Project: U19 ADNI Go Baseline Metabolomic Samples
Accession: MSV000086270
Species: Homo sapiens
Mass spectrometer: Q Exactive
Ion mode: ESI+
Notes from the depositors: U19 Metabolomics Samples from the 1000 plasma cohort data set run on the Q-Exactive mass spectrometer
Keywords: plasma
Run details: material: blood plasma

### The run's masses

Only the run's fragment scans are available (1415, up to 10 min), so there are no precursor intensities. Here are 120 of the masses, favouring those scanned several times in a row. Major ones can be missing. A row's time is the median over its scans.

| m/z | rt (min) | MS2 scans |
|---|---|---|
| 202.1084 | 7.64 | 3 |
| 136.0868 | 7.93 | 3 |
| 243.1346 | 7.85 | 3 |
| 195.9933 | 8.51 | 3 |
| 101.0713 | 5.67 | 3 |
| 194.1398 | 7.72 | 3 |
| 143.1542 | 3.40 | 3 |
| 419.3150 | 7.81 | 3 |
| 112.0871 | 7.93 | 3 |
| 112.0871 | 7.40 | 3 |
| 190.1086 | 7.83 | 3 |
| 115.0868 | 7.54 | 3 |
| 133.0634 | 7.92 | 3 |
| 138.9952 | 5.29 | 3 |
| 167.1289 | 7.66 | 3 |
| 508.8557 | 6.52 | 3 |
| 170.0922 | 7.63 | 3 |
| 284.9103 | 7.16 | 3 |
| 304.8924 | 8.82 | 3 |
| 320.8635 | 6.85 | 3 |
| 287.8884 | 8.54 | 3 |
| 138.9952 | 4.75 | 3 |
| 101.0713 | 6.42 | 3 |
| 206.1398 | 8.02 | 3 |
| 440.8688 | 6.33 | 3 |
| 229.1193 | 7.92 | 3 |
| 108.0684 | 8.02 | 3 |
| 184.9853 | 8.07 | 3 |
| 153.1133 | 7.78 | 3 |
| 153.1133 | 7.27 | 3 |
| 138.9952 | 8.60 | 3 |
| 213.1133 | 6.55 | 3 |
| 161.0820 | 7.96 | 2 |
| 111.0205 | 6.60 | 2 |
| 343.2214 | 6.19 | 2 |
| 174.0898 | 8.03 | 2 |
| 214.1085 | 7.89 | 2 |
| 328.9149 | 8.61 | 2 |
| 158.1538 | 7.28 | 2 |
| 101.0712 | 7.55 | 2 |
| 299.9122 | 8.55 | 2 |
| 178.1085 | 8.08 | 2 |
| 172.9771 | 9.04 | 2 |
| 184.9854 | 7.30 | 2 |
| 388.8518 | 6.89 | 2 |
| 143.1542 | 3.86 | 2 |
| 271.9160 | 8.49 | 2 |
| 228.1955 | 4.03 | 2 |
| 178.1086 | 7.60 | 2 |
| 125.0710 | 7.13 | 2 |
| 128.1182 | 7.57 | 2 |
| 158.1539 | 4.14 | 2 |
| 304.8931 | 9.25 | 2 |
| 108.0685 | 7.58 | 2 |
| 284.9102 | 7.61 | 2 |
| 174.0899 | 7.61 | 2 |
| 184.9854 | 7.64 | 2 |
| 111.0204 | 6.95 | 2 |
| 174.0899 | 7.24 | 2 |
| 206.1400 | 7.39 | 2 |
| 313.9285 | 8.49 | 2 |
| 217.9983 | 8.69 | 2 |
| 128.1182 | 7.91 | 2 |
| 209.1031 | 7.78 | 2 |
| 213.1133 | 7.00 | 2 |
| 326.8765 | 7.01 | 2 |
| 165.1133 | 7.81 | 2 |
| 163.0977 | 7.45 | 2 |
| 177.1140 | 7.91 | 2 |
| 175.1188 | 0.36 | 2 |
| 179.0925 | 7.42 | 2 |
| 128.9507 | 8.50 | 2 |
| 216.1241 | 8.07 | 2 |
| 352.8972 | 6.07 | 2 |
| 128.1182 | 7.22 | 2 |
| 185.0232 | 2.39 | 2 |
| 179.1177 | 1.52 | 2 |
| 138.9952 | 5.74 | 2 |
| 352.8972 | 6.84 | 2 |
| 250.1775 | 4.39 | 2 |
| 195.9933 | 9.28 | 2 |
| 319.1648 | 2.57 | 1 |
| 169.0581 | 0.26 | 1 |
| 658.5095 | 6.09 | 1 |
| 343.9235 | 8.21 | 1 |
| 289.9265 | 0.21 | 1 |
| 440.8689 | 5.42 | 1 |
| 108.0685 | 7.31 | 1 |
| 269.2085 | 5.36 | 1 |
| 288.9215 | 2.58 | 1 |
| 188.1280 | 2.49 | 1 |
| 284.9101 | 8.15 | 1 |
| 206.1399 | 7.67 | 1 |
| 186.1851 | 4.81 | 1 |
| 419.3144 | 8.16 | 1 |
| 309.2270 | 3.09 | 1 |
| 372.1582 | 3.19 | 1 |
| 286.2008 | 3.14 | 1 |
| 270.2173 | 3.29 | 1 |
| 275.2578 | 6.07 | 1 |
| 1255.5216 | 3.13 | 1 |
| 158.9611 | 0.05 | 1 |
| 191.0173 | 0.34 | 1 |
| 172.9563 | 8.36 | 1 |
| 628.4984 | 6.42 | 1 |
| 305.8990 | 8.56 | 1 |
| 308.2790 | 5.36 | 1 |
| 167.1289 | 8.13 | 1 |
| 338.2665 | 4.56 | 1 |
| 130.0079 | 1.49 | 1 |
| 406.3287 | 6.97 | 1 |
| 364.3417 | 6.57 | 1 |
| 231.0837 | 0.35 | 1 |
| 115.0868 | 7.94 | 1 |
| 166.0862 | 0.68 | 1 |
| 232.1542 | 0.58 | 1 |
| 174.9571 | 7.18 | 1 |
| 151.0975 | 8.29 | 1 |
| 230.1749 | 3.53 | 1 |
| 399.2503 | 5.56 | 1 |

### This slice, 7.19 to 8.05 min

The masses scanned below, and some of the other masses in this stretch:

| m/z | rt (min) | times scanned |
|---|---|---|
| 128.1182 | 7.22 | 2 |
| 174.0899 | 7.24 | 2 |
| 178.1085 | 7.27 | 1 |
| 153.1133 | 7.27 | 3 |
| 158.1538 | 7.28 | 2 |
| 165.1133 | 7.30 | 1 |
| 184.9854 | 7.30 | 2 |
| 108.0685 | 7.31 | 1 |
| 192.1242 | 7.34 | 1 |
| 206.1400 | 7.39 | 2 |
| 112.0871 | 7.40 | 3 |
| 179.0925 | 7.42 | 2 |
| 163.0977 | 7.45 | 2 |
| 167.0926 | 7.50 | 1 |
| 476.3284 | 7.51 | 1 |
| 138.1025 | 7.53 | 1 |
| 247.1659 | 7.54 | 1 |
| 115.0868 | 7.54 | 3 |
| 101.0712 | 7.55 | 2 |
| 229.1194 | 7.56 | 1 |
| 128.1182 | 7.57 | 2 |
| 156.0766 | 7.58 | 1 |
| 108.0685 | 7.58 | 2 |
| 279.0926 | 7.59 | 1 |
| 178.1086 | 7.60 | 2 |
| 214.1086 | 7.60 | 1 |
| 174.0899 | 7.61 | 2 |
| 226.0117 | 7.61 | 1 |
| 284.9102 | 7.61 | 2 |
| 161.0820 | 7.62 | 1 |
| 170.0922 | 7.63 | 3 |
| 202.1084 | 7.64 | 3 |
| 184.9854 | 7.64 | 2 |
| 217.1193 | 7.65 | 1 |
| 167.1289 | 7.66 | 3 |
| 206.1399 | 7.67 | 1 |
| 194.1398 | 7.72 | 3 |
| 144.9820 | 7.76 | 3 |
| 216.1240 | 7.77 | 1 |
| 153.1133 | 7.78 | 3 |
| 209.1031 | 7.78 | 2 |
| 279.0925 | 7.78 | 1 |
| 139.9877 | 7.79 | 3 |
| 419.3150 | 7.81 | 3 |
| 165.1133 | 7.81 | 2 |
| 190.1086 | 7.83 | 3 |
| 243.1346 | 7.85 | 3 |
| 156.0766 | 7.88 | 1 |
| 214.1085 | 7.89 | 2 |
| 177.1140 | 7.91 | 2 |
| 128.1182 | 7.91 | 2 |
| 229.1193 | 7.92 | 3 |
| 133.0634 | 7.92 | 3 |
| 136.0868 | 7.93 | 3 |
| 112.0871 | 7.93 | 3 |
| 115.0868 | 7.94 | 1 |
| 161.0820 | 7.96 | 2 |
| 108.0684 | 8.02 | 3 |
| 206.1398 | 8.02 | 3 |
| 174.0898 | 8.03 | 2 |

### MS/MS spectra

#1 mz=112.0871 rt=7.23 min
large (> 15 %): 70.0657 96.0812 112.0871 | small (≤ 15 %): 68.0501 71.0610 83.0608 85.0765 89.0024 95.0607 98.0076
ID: Composition C5H10N3+; not identified further. Confidence 1.00.
Assigned peaks:
68.0501 = C4H6N+ loss of CH4N2
70.0657 = C4H8N+ loss of CH2N2
71.0610 = C3H7N2+ loss of C2H3N
83.0608 = C4H7N2+ loss of CH3N
85.0765 = C4H9N2+ loss of HCN
95.0607 = C5H7N2+ loss of NH3
112.0871 = precursor

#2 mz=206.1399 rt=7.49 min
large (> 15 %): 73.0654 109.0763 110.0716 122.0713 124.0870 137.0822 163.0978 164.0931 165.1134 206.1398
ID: Ion formula probably C10H16N5+. This scan alone may not settle the call. Confidence 0.86.
Assigned peaks:
109.0763 = C6H9N2+ loss of C4H7N3
110.0716 = C5H8N3+ loss of C5H8N2
122.0713 = C6H8N3+ loss of C4H8N2
124.0870 = C6H10N3+ loss of C4H6N2
137.0822 = C6H9N4+ loss of C4H7N
163.0978 = C8H11N4+ loss of C2H5N
164.0931 = C7H10N5+ loss of C3H6
165.1134 = C8H13N4+ loss of C2H3N
206.1398 = precursor

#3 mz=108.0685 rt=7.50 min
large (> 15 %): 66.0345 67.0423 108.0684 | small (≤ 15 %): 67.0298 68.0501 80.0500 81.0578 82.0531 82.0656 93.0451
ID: Losses from the precursor: HCN to 81.0578. Small ions: 93.0451 C5H5N2+. No confident formula. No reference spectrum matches.

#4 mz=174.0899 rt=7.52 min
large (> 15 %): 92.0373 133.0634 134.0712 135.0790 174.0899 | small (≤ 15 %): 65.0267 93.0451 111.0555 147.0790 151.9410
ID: Losses from the precursor: HCN to 147.0790. Small ions: 134.0712 C7H8N3+. No confident formula. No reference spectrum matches.

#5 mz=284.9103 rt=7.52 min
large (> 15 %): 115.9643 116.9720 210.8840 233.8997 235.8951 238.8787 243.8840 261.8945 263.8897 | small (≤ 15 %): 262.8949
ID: Likely inorganic or metal-containing ion. Confidence 0.80.

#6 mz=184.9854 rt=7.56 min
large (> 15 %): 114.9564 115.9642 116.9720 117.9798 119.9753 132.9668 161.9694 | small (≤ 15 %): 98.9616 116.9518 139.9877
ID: Likely inorganic or metal-containing ion. This scan alone may not settle the call. Confidence 0.78.

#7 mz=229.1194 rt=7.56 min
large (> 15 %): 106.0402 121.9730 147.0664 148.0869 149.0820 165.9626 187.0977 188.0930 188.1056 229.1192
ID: Ion formula probably C11H13N6+. This spectrum alone may not be enough to confirm it. Confidence 0.68.
Assigned peaks:
106.0402 = C5H4N3+ loss of C6H9N3
147.0664 = C7H7N4+ loss of C4H6N2
148.0869 = C8H10N3+ loss of C3H3N3
149.0820 = C7H9N4+ loss of C4H4N2
187.0977 = C10H11N4+ loss of CH2N2
188.0930 = C9H10N5+ loss of C2H3N
188.1056 = C10H12N4+•
229.1192 = precursor

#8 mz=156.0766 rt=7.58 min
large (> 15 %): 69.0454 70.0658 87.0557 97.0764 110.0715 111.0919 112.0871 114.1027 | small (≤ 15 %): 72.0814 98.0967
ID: [M+H]+ of C6H9N3O2; best candidate, uncertain: histidine, NC(Cc1c[nH]cn1)C(=O)O. Confidence 0.63.
Ranked candidates for C6H9N3O2 [M+H]+:
histidine, NC(Cc1c[nH]cn1)C(=O)O 0.63
not listed 0.37
Assigned peaks:
69.0454 = C3H5N2+ loss of C3H5NO2
70.0658 = C4H8N+ loss of C2H2N2O2
72.0814 = C4H10N+ loss of C2N2O2
87.0557 = C3H7N2O+ loss of C3H3NO
97.0764 = C5H9N2+ loss of CHNO2
110.0715 = C5H8N3+ loss of CH2O2
112.0871 = C5H10N3+ loss of CO2

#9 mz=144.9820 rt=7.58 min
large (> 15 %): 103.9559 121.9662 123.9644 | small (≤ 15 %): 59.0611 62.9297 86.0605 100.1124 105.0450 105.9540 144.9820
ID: Likely inorganic or metal-containing ion. Confidence 0.80.

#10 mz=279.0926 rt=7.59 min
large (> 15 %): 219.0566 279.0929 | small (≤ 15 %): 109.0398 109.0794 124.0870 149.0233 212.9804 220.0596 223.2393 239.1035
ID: Composition C18H16OP+; not identified further. This scan alone may not settle the call.

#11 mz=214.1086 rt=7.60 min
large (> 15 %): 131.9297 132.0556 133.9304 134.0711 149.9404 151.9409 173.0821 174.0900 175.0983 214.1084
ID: Ion formula probably C11H12N5+. This scan alone may not settle the call. Confidence 0.83.
Assigned peaks:
132.0556 = C7H6N3+ loss of C4H6N2
134.0711 = C7H8N3+ loss of C4H4N2
173.0821 = C9H9N4+ loss of C2H3N
174.0900 = C9H10N4+•
175.0983 = C9H11N4+ loss of C2HN
214.1084 = precursor

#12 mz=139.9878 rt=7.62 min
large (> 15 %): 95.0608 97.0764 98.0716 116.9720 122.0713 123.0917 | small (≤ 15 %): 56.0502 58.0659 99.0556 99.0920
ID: Likely inorganic or metal-containing ion. This scan alone may not settle the call. Confidence 0.78.

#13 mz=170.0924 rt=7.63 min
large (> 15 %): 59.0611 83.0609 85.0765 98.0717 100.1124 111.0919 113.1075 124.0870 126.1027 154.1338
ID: Likely formula C7H11N3O2 ([M+H]+, ion C7H12N3O2+). Confidence 0.79.
Ranked candidates:
1-Methyl-L-histidine, Cn1cnc(CC(N)C(=O)O)c1 as [M+H]+ 0.06
3-methylhistidine, C[n+]1c[nH]cc1CC(N)C(=O)O as [M+H]+ 0.06
2-(1H-imidazol-5-ylmethylamino)propanoic acid, CC(NCc1cnc[nH]1)C(=O)O as [M+H]+ 0.04
not listed 0.84
Assigned peaks:
59.0611 = C2H7N2+ loss of C5H5NO2
83.0609 = C4H7N2+ loss of C3H5NO2
85.0765 = C4H9N2+ loss of C3H3NO2
98.0717 = C4H8N3+ loss of C3H4O2
111.0919 = C6H11N2+ loss of CHNO2
124.0870 = C6H10N3+ loss of CH2O2
126.1027 = C6H12N3+ loss of CO2

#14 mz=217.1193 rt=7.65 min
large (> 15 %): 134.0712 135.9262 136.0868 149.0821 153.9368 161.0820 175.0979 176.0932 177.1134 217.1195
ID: Ion formula probably C10H13N6+. This scan alone may not settle the call. Confidence 0.81.
Assigned peaks:
134.0712 = C7H8N3+ loss of C3H5N3
136.0868 = C7H10N3+ loss of C3H3N3
149.0821 = C7H9N4+ loss of C3H4N2
161.0820 = C8H9N4+ loss of C2H4N2
175.0979 = C9H11N4+ loss of CH2N2
176.0932 = C8H10N5+ loss of C2H3N
217.1195 = precursor

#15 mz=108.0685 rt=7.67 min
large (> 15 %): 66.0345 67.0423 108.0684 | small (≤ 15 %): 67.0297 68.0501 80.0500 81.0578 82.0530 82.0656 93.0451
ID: Losses from the precursor: HCN to 81.0578. Small ions: 93.0451 C5H5N2+, 80.0500 C5H6N+. No confident formula. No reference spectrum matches.

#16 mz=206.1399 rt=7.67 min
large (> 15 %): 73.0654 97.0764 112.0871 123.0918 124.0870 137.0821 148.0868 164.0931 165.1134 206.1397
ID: Ion formula probably C10H16N5+. Confidence 0.59.
Assigned peaks:
97.0764 = C5H9N2+ loss of C5H7N3
112.0871 = C5H10N3+ loss of C5H6N2
123.0918 = C7H11N2+ loss of C3H5N3
124.0870 = C6H10N3+ loss of C4H6N2
137.0821 = C6H9N4+ loss of C4H7N
148.0868 = C8H10N3+ loss of C2H6N2
164.0931 = C7H10N5+ loss of C3H6
165.1134 = C8H13N4+ loss of C2H3N
206.1397 = precursor

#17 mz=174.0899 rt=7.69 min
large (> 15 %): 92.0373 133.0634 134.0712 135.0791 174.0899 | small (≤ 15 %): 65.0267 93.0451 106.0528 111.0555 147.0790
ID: Losses from the precursor: HCN to 147.0790. Small ions: 134.0712 C7H8N3+. No confident formula. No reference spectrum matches.

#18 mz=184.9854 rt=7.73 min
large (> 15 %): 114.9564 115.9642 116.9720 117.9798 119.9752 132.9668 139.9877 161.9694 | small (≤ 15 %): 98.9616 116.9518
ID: Likely inorganic or metal-containing ion. Confidence 0.80.

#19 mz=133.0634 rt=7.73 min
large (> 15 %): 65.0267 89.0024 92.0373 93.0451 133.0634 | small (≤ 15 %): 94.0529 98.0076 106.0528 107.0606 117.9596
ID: Losses from the precursor: HCN to 106.0528. Small ions: 93.0451 C5H5N2+. No confident formula. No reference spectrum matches.

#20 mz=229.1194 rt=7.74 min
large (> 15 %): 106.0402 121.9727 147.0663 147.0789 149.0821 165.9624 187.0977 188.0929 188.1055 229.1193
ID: Ion formula probably C11H13N6+. This spectrum alone may not be enough to confirm it. Confidence 0.68.
Assigned peaks:
106.0402 = C5H4N3+ loss of C6H9N3
147.0663 = C7H7N4+ loss of C4H6N2
147.0789 = C8H9N3+•
149.0821 = C7H9N4+ loss of C4H4N2
187.0977 = C10H11N4+ loss of CH2N2
188.0929 = C9H10N5+ loss of C2H3N
188.1055 = C10H12N4+•
229.1193 = precursor

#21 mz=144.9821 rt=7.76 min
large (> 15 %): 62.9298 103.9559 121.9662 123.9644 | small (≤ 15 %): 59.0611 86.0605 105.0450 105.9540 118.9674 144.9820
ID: Likely inorganic or metal-containing ion. Confidence 0.80.

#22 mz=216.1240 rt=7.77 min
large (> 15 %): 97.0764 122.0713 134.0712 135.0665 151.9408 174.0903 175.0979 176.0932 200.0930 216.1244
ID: Ion formula probably C11H14N5+. This scan alone may not settle the call. Confidence 0.85.
Assigned peaks:
97.0764 = C5H9N2+ loss of C6H5N3
122.0713 = C6H8N3+ loss of C5H6N2
134.0712 = C7H8N3+ loss of C4H6N2
135.0665 = C6H7N4+ loss of C5H7N
174.0903 = C9H10N4+•
175.0979 = C9H11N4+ loss of C2H3N
176.0932 = C8H10N5+ loss of C3H4
200.0930 = C10H10N5+ loss of CH4
216.1244 = precursor

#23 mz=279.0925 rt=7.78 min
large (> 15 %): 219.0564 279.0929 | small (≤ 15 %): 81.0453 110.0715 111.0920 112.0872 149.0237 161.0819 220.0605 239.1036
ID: Composition C18H16OP+; not identified further. This scan alone may not settle the call.

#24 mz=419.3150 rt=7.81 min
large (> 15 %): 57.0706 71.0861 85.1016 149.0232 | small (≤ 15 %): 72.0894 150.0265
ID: Small ions: 149.0232 C8H5O3+, 85.1016 C6H13+. Often a marker: 149.0232 (phthalate); isomers are possible. No confident formula. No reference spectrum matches.

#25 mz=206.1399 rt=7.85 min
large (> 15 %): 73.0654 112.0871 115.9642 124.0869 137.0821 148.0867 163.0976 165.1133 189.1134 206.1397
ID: Ion formula probably C10H16N5+. Confidence 0.68.
Assigned peaks:
112.0871 = C5H10N3+ loss of C5H6N2
124.0869 = C6H10N3+ loss of C4H6N2
137.0821 = C6H9N4+ loss of C4H7N
148.0867 = C8H10N3+ loss of C2H6N2
163.0976 = C8H11N4+ loss of C2H5N
165.1133 = C8H13N4+ loss of C2H3N
189.1134 = C10H13N4+ loss of NH3
206.1397 = precursor

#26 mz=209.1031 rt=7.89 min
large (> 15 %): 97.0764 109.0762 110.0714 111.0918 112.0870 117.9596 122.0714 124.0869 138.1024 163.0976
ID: Ion formula probably C9H13N4O2+. Confidence 0.88.
Assigned peaks:
97.0764 = C5H9N2+ loss of C4H4N2O2
109.0762 = C6H9N2+ loss of C3H4N2O2
110.0714 = C5H8N3+ loss of C4H5NO2
111.0918 = C6H11N2+ loss of C3H2N2O2
112.0870 = C5H10N3+ loss of C4H3NO2
122.0714 = C6H8N3+ loss of C3H5NO2
124.0869 = C6H10N3+ loss of C3H3NO2
138.1024 = C7H12N3+ loss of C2HNO2
163.0976 = C8H11N4+ loss of CH2O2

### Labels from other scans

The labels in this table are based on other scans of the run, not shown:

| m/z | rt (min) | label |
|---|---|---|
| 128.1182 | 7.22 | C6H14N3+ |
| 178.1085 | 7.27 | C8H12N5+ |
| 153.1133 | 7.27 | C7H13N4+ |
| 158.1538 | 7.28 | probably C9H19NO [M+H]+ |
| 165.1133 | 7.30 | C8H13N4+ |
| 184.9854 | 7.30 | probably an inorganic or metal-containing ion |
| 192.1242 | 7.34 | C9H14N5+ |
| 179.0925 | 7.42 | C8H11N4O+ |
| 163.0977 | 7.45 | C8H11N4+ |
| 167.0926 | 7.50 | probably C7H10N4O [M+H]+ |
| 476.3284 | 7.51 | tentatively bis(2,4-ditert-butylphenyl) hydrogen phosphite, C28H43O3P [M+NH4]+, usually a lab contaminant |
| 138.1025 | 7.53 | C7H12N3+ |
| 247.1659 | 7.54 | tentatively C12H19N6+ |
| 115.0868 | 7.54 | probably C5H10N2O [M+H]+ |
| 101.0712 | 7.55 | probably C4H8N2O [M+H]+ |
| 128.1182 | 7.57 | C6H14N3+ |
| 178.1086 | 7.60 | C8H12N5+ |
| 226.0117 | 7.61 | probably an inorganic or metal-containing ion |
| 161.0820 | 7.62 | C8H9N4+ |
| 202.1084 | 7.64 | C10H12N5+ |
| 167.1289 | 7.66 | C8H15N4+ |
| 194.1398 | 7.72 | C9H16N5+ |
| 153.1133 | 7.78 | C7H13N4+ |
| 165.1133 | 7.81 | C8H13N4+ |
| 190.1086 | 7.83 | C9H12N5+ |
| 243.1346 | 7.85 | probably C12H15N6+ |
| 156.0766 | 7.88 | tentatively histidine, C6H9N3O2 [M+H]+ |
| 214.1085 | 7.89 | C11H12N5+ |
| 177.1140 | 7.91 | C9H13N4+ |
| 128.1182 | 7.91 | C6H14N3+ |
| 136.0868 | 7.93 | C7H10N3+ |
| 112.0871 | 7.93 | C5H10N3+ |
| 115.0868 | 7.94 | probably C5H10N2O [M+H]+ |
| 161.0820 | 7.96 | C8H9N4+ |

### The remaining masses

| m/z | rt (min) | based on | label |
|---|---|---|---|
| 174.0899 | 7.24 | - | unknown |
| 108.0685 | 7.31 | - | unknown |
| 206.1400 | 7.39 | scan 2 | tentatively C10H16N5+ |
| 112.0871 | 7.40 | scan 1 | C5H10N3+ |
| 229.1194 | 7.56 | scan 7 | tentatively C11H13N6+ |
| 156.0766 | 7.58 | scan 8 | tentatively histidine, C6H9N3O2 [M+H]+ |
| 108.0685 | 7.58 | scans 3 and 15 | unknown |
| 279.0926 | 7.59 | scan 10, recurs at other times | probably C18H16OP+ (perhaps background, or a peak's tail) |
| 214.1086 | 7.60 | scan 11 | tentatively C11H12N5+ |
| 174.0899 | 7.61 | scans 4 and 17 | unknown |
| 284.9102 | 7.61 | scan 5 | probably an inorganic or metal-containing ion |
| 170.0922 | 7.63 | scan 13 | probably C7H11N3O2 [M+H]+ |
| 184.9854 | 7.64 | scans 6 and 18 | probably an inorganic or metal-containing ion |
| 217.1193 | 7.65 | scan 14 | tentatively C10H13N6+ |
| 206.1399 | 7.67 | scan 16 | tentatively C10H16N5+ |
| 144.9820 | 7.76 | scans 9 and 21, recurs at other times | probably an inorganic or metal-containing ion (perhaps background, or a peak's tail) |
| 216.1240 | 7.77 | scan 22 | tentatively C11H14N5+ |
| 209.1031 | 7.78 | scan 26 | tentatively C9H13N4O2+ |
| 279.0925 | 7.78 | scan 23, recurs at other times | probably C18H16OP+ (perhaps background, or a peak's tail) |
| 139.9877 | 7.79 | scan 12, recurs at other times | probably an inorganic or metal-containing ion (perhaps background, or a peak's tail) |
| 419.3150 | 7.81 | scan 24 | unknown |
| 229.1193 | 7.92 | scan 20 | tentatively C11H13N6+ |
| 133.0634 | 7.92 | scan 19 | unknown |
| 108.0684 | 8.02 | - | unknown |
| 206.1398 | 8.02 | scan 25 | tentatively C10H16N5+ |
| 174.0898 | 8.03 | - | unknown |